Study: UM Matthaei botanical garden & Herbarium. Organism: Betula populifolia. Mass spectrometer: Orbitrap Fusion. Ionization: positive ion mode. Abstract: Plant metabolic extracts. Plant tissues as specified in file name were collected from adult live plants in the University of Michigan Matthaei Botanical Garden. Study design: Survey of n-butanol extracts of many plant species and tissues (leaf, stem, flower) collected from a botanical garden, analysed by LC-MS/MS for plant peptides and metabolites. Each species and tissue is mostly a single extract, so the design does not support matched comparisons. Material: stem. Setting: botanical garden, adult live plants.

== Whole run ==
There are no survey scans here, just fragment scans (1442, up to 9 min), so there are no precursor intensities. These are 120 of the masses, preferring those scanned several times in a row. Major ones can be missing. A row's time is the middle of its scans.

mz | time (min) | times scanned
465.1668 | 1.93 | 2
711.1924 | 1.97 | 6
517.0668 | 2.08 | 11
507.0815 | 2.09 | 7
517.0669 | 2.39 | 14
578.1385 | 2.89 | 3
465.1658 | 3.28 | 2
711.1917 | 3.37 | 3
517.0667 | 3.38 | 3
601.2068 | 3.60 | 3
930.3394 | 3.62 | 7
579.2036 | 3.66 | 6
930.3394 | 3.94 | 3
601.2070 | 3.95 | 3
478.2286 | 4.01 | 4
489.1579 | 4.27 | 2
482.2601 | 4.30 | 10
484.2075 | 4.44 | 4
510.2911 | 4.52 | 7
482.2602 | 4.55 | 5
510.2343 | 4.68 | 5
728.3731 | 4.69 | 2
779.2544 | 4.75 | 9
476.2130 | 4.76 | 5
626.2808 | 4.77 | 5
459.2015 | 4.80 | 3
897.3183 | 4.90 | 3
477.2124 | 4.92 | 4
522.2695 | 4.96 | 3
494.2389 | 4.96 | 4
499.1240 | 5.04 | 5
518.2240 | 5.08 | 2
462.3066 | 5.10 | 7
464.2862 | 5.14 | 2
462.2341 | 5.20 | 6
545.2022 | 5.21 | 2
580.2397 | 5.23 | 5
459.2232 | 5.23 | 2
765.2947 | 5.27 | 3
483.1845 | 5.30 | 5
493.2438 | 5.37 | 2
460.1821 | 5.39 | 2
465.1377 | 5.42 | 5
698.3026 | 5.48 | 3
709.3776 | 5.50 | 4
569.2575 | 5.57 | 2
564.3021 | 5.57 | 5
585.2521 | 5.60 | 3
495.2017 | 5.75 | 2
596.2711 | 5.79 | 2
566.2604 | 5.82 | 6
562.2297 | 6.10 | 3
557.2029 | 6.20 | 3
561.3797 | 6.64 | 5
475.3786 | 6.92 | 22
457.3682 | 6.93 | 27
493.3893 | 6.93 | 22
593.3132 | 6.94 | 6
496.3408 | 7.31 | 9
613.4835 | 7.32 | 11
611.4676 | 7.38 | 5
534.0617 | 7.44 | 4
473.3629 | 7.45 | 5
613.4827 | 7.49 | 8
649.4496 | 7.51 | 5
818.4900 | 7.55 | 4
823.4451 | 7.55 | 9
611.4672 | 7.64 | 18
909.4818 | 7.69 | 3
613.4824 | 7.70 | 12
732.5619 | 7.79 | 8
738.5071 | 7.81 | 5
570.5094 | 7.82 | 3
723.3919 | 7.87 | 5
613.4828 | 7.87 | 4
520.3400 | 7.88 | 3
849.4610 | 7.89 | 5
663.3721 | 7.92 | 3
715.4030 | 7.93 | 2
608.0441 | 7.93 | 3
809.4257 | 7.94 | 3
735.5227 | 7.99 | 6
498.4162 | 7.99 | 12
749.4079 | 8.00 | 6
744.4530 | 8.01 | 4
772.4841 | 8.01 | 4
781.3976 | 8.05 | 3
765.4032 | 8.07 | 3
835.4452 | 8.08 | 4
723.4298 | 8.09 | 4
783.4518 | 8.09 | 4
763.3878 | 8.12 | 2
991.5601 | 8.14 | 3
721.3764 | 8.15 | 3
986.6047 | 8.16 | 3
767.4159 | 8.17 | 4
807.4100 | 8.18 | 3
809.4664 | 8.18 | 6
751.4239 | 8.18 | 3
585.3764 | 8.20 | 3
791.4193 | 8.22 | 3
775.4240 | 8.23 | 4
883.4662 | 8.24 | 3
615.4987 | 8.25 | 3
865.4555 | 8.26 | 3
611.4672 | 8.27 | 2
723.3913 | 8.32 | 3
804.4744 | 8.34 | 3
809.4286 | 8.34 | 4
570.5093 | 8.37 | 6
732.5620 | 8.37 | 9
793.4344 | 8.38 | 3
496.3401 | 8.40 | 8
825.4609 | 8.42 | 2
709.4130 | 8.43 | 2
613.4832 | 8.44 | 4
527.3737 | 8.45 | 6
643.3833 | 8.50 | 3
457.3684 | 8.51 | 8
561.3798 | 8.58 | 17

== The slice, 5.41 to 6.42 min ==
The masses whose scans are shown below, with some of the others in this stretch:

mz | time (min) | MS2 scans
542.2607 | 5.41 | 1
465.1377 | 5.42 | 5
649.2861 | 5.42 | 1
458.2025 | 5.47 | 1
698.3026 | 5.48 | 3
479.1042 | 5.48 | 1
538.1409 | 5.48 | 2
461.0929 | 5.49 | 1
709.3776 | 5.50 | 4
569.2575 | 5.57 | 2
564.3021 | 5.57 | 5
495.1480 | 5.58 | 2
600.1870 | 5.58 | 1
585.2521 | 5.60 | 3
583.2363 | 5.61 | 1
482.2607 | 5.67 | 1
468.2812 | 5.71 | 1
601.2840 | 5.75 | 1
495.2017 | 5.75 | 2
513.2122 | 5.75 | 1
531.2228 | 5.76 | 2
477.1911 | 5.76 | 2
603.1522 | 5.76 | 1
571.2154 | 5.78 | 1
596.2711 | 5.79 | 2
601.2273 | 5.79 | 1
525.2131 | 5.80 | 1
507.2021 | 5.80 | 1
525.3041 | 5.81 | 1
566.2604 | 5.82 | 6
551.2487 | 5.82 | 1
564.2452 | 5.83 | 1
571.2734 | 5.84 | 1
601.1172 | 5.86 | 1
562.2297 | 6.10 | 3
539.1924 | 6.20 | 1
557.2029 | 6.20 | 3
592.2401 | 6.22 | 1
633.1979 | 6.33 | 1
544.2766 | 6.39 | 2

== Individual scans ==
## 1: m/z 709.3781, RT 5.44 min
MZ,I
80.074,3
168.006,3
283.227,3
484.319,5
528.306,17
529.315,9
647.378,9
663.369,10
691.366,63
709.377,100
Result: Tentative composition C35H58NaO13+. This scan alone may not settle the call. (p = 0.72).
Peaks:
  709.377 = C35H58NaO13+ (precursor)
  691.366 = C35H56NaO12+
  663.369 = C34H56NaO11+
  647.378 = C34H56NaO10+
  529.315 = C29H46NaO7+
  528.306 = C29H45NaO7+•
  283.227 = C17H31O3+

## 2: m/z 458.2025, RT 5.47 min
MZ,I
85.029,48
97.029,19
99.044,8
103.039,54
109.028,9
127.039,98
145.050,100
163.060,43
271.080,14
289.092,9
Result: Likely formula C21H28O10 ([M+NH4]+, ion C21H32NO10+). (p = 0.99).
Peaks:
  289.092 = C12H17O8+
  271.080 = C12H15O7+
  163.060 = C6H11O5+
  145.050 = C6H9O4+
  127.039 = C6H7O3+
  109.028 = C6H5O2+
  103.039 = C4H7O3+
  99.044 = C5H7O2+
  97.029 = C5H5O2+
  85.029 = C4H5O2+
Chance of each structure for C21H28O10 [M+NH4]+:
  C=CCc1ccc(OC2OC(COC(=O)CC(C)(O)CC(=O)O)C(O)C(O)C2O)cc1 (in silico): 11%
  Longumoside B, CC(CC(=O)O)(CC(=O)O)OCC1OC(OCC=Cc2ccccc2)C(O)C(O)C1O: 5%
  other: 84%

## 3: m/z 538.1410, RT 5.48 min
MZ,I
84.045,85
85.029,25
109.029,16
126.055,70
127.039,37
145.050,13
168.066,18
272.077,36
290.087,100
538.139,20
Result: Tentative composition C20H28NO16+. (p = 0.75).
Peaks:
  538.139 = C20H28NO16+ (precursor)
  290.087 = C11H16NO8+
  272.077 = C11H14NO7+
  168.066 = C8H10NO3+
  145.050 = C6H9O4+
  127.039 = C6H7O3+
  126.055 = C6H8NO2+
  109.029 = C6H5O2+
  85.029 = C4H5O2+
  84.045 = C4H6NO+

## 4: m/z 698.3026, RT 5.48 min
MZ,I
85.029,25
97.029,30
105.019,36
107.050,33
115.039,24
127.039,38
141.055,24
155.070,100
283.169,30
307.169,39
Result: Likely formula C33H44O15 ([M+NH4]+, ion C33H48NO15+). (p = 0.98).
Peaks:
  307.169 = C21H23O2+
  283.169 = C19H23O2+
  155.070 = C8H11O3+
  141.055 = C7H9O3+
  127.039 = C6H7O3+
  115.039 = C5H7O3+
  107.050 = C7H7O+
  105.019 = C3H5O4+
  97.029 = C5H5O2+
  85.029 = C4H5O2+

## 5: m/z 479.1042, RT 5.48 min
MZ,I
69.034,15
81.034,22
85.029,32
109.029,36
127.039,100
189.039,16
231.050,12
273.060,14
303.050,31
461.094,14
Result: Likely formula C18H22O15 ([M+H]+, ion C18H23O15+). (p = 0.76).
Peaks:
  461.094 = C18H21O14+
  303.050 = C15H11O7+
  273.060 = C11H13O8+
  231.050 = C9H11O7+
  189.039 = C7H9O6+
  127.039 = C6H7O3+
  109.029 = C6H5O2+
  85.029 = C4H5O2+
  81.034 = C5H5O+
  69.034 = C4H5O+

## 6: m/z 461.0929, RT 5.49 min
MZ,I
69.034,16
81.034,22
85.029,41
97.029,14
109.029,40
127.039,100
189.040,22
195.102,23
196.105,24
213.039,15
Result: Elutes with scan 5, and together they fit one molecule, C18H22O15, as [M+H]+ there and [M+H-H2O]+ here. That would make the ion C18H21O14+.
Peaks:
  213.039 = C9H9O6+
  195.102 = C11H15O3+
  189.040 = C7H9O6+
  127.039 = C6H7O3+
  109.029 = C6H5O2+
  97.029 = C5H5O2+
  85.029 = C4H5O2+
  81.034 = C5H5O+
  69.034 = C4H5O+

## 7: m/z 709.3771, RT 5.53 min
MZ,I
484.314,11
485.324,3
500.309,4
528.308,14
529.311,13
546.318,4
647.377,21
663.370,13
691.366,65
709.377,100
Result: Tentative composition C35H58NaO13+. This scan alone may not settle the call. (p = 0.72).
Peaks:
  709.377 = C35H58NaO13+ (precursor)
  691.366 = C35H56NaO12+
  663.370 = C34H56NaO11+
  647.377 = C34H56NaO10+
  529.311 = C29H46NaO7+
  528.308 = C29H45NaO7+•
  484.314 = C28H45NaO5+•

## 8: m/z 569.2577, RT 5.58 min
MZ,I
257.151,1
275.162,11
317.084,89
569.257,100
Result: Ion formula C26H42NaO12+; adduct and structure open. (p = 0.98).
Peaks:
  569.257 = C26H42NaO12+ (precursor)
  317.084 = C11H18NaO9+
  275.162 = C15H24NaO3+

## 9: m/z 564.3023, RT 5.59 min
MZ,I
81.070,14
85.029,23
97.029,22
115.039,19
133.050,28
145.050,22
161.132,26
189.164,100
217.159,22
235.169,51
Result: Likely formula C26H42O12 ([M+NH4]+, ion C26H46NO12+). (p = 0.96).
Peaks:
  235.169 = C15H23O2+
  217.159 = C15H21O+
  189.164 = C14H21+
  161.132 = C12H17+
  145.050 = C6H9O4+
  133.050 = C5H9O4+
  115.039 = C5H7O3+
  97.029 = C5H5O2+
  85.029 = C4H5O2+
  81.070 = C6H9+

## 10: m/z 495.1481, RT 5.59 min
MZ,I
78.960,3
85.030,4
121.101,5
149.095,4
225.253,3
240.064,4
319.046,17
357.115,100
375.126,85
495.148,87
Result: Likely formula C21H28O12 ([M+Na]+, ion C21H28NaO12+). This scan alone may not settle the call. (p = 0.84).
Peaks:
  495.148 = C21H28NaO12+ (precursor)
  375.126 = C14H24NaO10+
  357.115 = C14H22NaO9+
  121.101 = C9H13+

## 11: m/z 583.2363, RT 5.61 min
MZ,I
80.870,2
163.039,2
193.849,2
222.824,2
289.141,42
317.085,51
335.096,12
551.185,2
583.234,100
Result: Likely formula C26H40O13 ([M+Na]+, ion C26H40NaO13+). (p = 0.99).
Peaks:
  583.234 = C26H40NaO13+ (precursor)
  335.096 = C11H20NaO10+
  317.085 = C11H18NaO9+
  289.141 = C15H22NaO4+
  163.039 = C9H7O3+

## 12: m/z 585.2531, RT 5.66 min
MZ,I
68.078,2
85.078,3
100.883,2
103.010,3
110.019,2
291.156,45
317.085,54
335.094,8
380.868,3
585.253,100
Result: Ion formula C26H42NaO13+; adduct and structure open. (p = 0.99).
Peaks:
  585.253 = C26H42NaO13+ (precursor)
  335.094 = C11H20NaO10+
  317.085 = C11H18NaO9+
  291.156 = C15H24NaO4+

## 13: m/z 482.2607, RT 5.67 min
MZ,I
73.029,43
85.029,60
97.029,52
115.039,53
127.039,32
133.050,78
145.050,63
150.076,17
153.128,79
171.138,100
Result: Likely formula C21H36O11 ([M+NH4]+, ion C21H40NO11+). (p = 0.92).
Peaks:
  171.138 = C10H19O2+
  153.128 = C10H17O+
  150.076 = C5H12NO4+
  145.050 = C6H9O4+
  133.050 = C5H9O4+
  127.039 = C6H7O3+
  115.039 = C5H7O3+
  97.029 = C5H5O2+
  85.029 = C4H5O2+
  73.029 = C3H5O2+

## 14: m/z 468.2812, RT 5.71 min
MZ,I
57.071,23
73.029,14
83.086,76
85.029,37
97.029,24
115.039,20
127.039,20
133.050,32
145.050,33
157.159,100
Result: Tentatively CC(C)=CCCC(C)CCOC1OC(COC2OCC(O)C(O)C2O)C(O)C(O)C1O or a related isomer (C21H38O10, [M+NH4]+). (p = 0.51).
Peaks:
  157.159 = C10H21O+
  145.050 = C6H9O4+
  133.050 = C5H9O4+
  127.039 = C6H7O3+
  115.039 = C5H7O3+
  97.029 = C5H5O2+
  85.029 = C4H5O2+
  83.086 = C6H11+
  73.029 = C3H5O2+
  57.071 = C4H9+
Chance of each structure for C21H38O10 [M+NH4]+:
  CC(C)=CCCC(C)CCOC1OC(COC2OCC(O)C(O)C2O)C(O)C(O)C1O: 18%
  other: 82%

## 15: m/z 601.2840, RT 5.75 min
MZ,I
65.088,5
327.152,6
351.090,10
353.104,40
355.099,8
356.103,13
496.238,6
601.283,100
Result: Likely formula C27H46O13 ([M+Na]+, ion C27H46NaO13+). This scan alone may not settle the call. (p = 0.79).
Peaks:
  601.283 = C27H46NaO13+ (precursor)
  355.099 = C14H20NaO9+
  353.104 = C11H22NaO11+
  351.090 = C11H20NaO11+

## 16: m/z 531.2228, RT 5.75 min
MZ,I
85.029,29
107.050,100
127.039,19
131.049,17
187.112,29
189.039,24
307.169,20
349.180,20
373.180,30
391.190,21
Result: Tentative composition C28H35O10+. (p = 0.79).
Peaks:
  391.190 = C25H27O4+
  373.180 = C25H25O3+
  349.180 = C23H25O3+
  307.169 = C21H23O2+
  189.039 = C7H9O6+
  187.112 = C13H15O+
  131.049 = C9H7O+
  127.039 = C6H7O3+
  107.050 = C7H7O+
  85.029 = C4H5O2+

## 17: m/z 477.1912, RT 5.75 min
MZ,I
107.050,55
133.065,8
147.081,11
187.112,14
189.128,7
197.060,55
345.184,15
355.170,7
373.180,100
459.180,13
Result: Tentative composition C28H29O7+. (p = 0.58).
Peaks:
  459.180 = C28H27O6+
  373.180 = C25H25O3+
  355.170 = C25H23O2+
  345.184 = C24H25O2+
  197.060 = C13H9O2+
  189.128 = C13H17O+
  187.112 = C13H15O+
  147.081 = C10H11O+
  133.065 = C9H9O+
  107.050 = C7H7O+

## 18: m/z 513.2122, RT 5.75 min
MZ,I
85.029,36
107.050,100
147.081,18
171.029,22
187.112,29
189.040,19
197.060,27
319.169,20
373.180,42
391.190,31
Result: Tentative composition C28H33O9+. (p = 0.81).
Peaks:
  391.190 = C25H27O4+
  373.180 = C25H25O3+
  319.169 = C22H23O2+
  197.060 = C13H9O2+
  189.040 = C7H9O6+
  187.112 = C13H15O+
  171.029 = C7H7O5+
  147.081 = C10H11O+
  107.050 = C7H7O+
  85.029 = C4H5O2+

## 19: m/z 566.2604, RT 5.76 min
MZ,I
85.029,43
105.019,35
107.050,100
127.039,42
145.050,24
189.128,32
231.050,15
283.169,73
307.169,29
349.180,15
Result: Likely formula C28H36O11 ([M+NH4]+, ion C28H40NO11+). (p = 0.98).
Peaks:
  307.169 = C21H23O2+
  283.169 = C19H23O2+
  231.050 = C9H11O7+
  189.128 = C13H17O+
  145.050 = C6H9O4+
  127.039 = C6H7O3+
  107.050 = C7H7O+
  105.019 = C3H5O4+
  85.029 = C4H5O2+
Chance of each structure for C28H36O11 [M+NH4]+:
  O=C(O)CC(=O)OCC1OC(OC(CCCCc2ccc(O)cc2)CCc2ccc(O)cc2)C(O)C(O)C1O (in silico): 16%
  other: 84%

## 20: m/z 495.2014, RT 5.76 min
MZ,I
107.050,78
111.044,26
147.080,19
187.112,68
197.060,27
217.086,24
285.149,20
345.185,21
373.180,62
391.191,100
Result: Tentative composition C28H31O8+. (p = 0.65).
Peaks:
  391.191 = C25H27O4+
  373.180 = C25H25O3+
  345.185 = C24H25O2+
  285.149 = C18H21O3+
  217.086 = C13H13O3+
  197.060 = C13H9O2+
  187.112 = C13H15O+
  147.080 = C10H11O+
  111.044 = C6H7O2+
  107.050 = C7H7O+

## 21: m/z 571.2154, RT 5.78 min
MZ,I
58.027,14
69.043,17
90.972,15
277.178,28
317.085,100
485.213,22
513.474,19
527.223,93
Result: Appears at about the same time as scan 19, and together they fit one molecule, C28H36O11, as [M+NH4]+ there and [M+Na]+ here. That would make the ion C28H36NaO11+.
Peaks:
  527.223 = C27H36NaO9+
  485.213 = C25H34NaO8+
  317.085 = C11H18NaO9+
  277.178 = C15H26NaO3+

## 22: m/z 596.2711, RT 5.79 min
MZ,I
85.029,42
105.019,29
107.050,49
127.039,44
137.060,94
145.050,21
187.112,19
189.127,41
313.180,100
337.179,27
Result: Likely formula C29H38O12 ([M+NH4]+, ion C29H42NO12+). (p = 0.99).
Peaks:
  337.179 = C22H25O3+
  313.180 = C20H25O3+
  189.127 = C13H17O+
  187.112 = C13H15O+
  145.050 = C6H9O4+
  137.060 = C8H9O2+
  127.039 = C6H7O3+
  107.050 = C7H7O+
  105.019 = C3H5O4+
  85.029 = C4H5O2+

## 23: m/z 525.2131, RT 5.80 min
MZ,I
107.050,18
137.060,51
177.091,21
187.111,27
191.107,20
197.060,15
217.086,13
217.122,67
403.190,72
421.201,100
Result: Low-mass fragments fit 107.050 C7H7O+. Candidate ion formulas, none certain: C29H33O9+ 0.39.

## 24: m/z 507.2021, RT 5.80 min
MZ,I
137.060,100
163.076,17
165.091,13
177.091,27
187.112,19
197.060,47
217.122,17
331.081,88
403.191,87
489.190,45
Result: Tentative composition C29H31O8+. (p = 0.73).
Peaks:
  489.190 = C29H29O7+
  403.191 = C26H27O4+
  331.081 = C17H15O7+
  217.122 = C14H17O2+
  197.060 = C13H9O2+
  187.112 = C13H15O+
  177.091 = C11H13O2+
  165.091 = C10H13O2+
  163.076 = C10H11O2+
  137.060 = C8H9O2+

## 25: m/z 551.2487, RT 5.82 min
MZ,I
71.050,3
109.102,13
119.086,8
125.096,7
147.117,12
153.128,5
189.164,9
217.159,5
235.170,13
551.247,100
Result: Tentative composition C28H39O11+. (p = 0.73).
Peaks:
  551.247 = C28H39O11+ (precursor)
  235.170 = C15H23O2+
  217.159 = C15H21O+
  189.164 = C14H21+
  153.128 = C10H17O+
  147.117 = C11H15+
  125.096 = C8H13O+
  119.086 = C9H11+
  109.102 = C8H13+
  71.050 = C4H7O+

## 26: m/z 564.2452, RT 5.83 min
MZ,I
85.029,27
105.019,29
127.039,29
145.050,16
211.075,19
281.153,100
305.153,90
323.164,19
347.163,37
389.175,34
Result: Low-mass fragments fit 127.039 C6H7O3+, 105.019 C3H5O4+, 85.029 C4H5O2+.

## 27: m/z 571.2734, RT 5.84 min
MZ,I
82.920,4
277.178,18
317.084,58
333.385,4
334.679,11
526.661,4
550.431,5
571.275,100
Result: Tentative composition C26H44NaO12+. (p = 0.52).
Peaks:
  571.275 = C26H44NaO12+ (precursor)
  317.084 = C11H18NaO9+
  277.178 = C15H26NaO3+

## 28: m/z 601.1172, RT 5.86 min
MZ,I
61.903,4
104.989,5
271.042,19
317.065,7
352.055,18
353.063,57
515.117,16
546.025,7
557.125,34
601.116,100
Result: Likely formula C26H26O15 ([M+Na]+, ion C26H26NaO15+). (p = 0.98). Class: Flavonoids.
Peaks:
  601.116 = C26H26NaO15+ (precursor)
  557.125 = C25H26NaO13+
  515.117 = C23H24NaO12+
  353.063 = C17H14NaO7+
  352.055 = C17H13NaO7+•
  317.065 = C16H13O7+
  271.042 = C9H12NaO8+
Chance of each structure for C26H26O15 [M+Na]+:
  COc1cc(O)c2c(=O)c(OC3OC(COC(=O)CC(=O)O)C(O)C(O)C3O)c(-c3ccc(O)c(OC)c3)oc2c1 (in silico): 11%
  other: 89%

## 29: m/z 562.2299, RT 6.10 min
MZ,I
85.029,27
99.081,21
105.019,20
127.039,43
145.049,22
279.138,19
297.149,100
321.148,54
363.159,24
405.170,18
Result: Likely formula C28H32O11 ([M+NH4]+, ion C28H36NO11+). (p = 0.98).
Peaks:
  405.170 = C25H25O5+
  363.159 = C23H23O4+
  321.148 = C21H21O3+
  297.149 = C19H21O3+
  279.138 = C19H19O2+
  145.049 = C6H9O4+
  127.039 = C6H7O3+
  105.019 = C3H5O4+
  99.081 = C6H11O+
  85.029 = C4H5O2+

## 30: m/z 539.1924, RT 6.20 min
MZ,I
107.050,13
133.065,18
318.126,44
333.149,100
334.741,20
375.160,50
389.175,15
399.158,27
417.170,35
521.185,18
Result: Low-mass fragments fit 107.050 C7H7O+. Candidate ion formulas, none certain: C30H27N4O6+ 0.13.

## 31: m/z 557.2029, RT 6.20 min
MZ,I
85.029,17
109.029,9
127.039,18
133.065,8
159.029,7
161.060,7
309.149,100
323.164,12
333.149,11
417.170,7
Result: Ion formula C29H33O11+; adduct and structure open. (p = 0.93).
Peaks:
  417.170 = C26H25O5+
  333.149 = C22H21O3+
  323.164 = C21H23O3+
  309.149 = C20H21O3+
  161.060 = C10H9O2+
  159.029 = C6H7O5+
  133.065 = C9H9O+
  127.039 = C6H7O3+
  109.029 = C6H5O2+
  85.029 = C4H5O2+

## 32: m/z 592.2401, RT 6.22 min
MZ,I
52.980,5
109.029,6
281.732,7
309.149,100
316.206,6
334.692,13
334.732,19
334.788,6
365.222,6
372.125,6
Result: Low-mass fragments fit 109.029 C6H5O2+. Candidate ion formulas, none certain: C29H38NO12+ 0.23.

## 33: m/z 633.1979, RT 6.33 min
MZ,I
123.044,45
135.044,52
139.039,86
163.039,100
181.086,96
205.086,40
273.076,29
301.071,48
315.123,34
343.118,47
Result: Likely formula C34H32O12 ([M+H]+, ion C34H33O12+). (p = 0.94).
Peaks:
  343.118 = C19H19O6+
  315.123 = C18H19O5+
  301.071 = C16H13O6+
  273.076 = C15H13O5+
  205.086 = C12H13O3+
  181.086 = C10H13O3+
  163.039 = C9H7O3+
  139.039 = C7H7O3+
  135.044 = C8H7O2+
  123.044 = C7H7O2+

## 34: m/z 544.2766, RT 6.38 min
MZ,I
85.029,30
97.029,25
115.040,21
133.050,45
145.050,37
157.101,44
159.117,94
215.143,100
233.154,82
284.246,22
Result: Likely formula C26H38O11 ([M+NH4]+, ion C26H42NO11+). (p = 0.99).
Peaks:
  233.154 = C15H21O2+
  215.143 = C15H19O+
  159.117 = C12H15+
  157.101 = C12H13+
  145.050 = C6H9O4+
  133.050 = C5H9O4+
  115.040 = C5H7O3+
  97.029 = C5H5O2+
  85.029 = C4H5O2+

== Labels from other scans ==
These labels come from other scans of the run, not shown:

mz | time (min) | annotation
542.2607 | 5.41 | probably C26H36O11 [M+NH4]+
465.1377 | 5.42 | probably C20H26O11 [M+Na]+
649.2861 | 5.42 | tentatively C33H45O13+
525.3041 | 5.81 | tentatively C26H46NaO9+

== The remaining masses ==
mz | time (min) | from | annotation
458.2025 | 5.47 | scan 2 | probably C21H28O10 [M+NH4]+
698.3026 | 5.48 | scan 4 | probably C33H44O15 [M+NH4]+
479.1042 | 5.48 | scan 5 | probably C18H22O15 [M+H]+
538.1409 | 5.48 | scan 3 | tentatively C20H28NO16+
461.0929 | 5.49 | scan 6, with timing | probably [M+H-H2O]+ of the molecule that gives 479.1042 (C18H22O15)
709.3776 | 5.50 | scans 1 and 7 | tentatively C35H58NaO13+
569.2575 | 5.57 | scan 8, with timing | probably [M+Na]+ of the molecule that gives 564.3021 (C26H42O12)
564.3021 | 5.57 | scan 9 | probably C26H42O12 [M+NH4]+
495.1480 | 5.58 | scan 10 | probably C21H28O12 [M+Na]+
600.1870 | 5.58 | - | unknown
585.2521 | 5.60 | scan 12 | C26H42NaO13+
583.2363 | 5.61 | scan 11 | probably C26H40O13 [M+Na]+
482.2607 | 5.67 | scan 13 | probably C21H36O11 [M+NH4]+
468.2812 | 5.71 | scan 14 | tentatively CC(C)=CCCC(C)CCOC1OC(COC2OCC(O)C(O)C2O)C(O)C(O)C1O or an isomer, C21H38O10 [M+NH4]+
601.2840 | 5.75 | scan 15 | probably C27H46O13 [M+Na]+
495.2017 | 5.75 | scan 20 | tentatively C28H31O8+
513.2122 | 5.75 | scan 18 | tentatively C28H33O9+
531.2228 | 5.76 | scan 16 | tentatively C28H35O10+
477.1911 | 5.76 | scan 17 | tentatively C28H29O7+
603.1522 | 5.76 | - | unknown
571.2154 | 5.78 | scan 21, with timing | probably [M+Na]+ of the molecule that gives 566.2604 (C28H36O11)
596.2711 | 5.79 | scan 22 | probably C29H38O12 [M+NH4]+
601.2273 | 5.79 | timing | probably [M+Na]+ of the molecule that gives 596.2711 (C29H38O12)
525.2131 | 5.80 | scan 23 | unknown
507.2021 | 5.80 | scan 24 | tentatively C29H31O8+
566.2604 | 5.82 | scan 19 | probably C28H36O11 [M+NH4]+
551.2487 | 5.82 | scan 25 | tentatively C28H39O11+
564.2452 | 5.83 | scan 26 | unknown
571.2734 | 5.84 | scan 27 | tentatively C26H44NaO12+
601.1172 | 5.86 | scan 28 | probably C26H26O15 [M+Na]+
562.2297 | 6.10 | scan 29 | probably C28H32O11 [M+NH4]+
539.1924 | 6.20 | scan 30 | unknown
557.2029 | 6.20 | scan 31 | C29H33O11+
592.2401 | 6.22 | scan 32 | unknown
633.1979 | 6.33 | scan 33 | probably C34H32O12 [M+H]+
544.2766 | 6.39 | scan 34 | probably C26H38O11 [M+NH4]+

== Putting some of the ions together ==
- At 5.48 min, 2 masses probably come from one molecule, C18H22O15: 479.1042 [M+H]+ and 461.0929 [M+H-H2O]+.
- At 5.57 min, 2 masses probably come from one molecule, C26H42O12: 564.3021 [M+NH4]+ and 569.2575 [M+Na]+.
- At 5.79 min, 2 masses probably come from one molecule, C29H38O12: 596.2711 [M+NH4]+ and 601.2273 [M+Na]+.
- At 5.82 min, 2 masses probably come from one molecule, C28H36O11: 566.2604 [M+NH4]+ and 571.2154 [M+Na]+.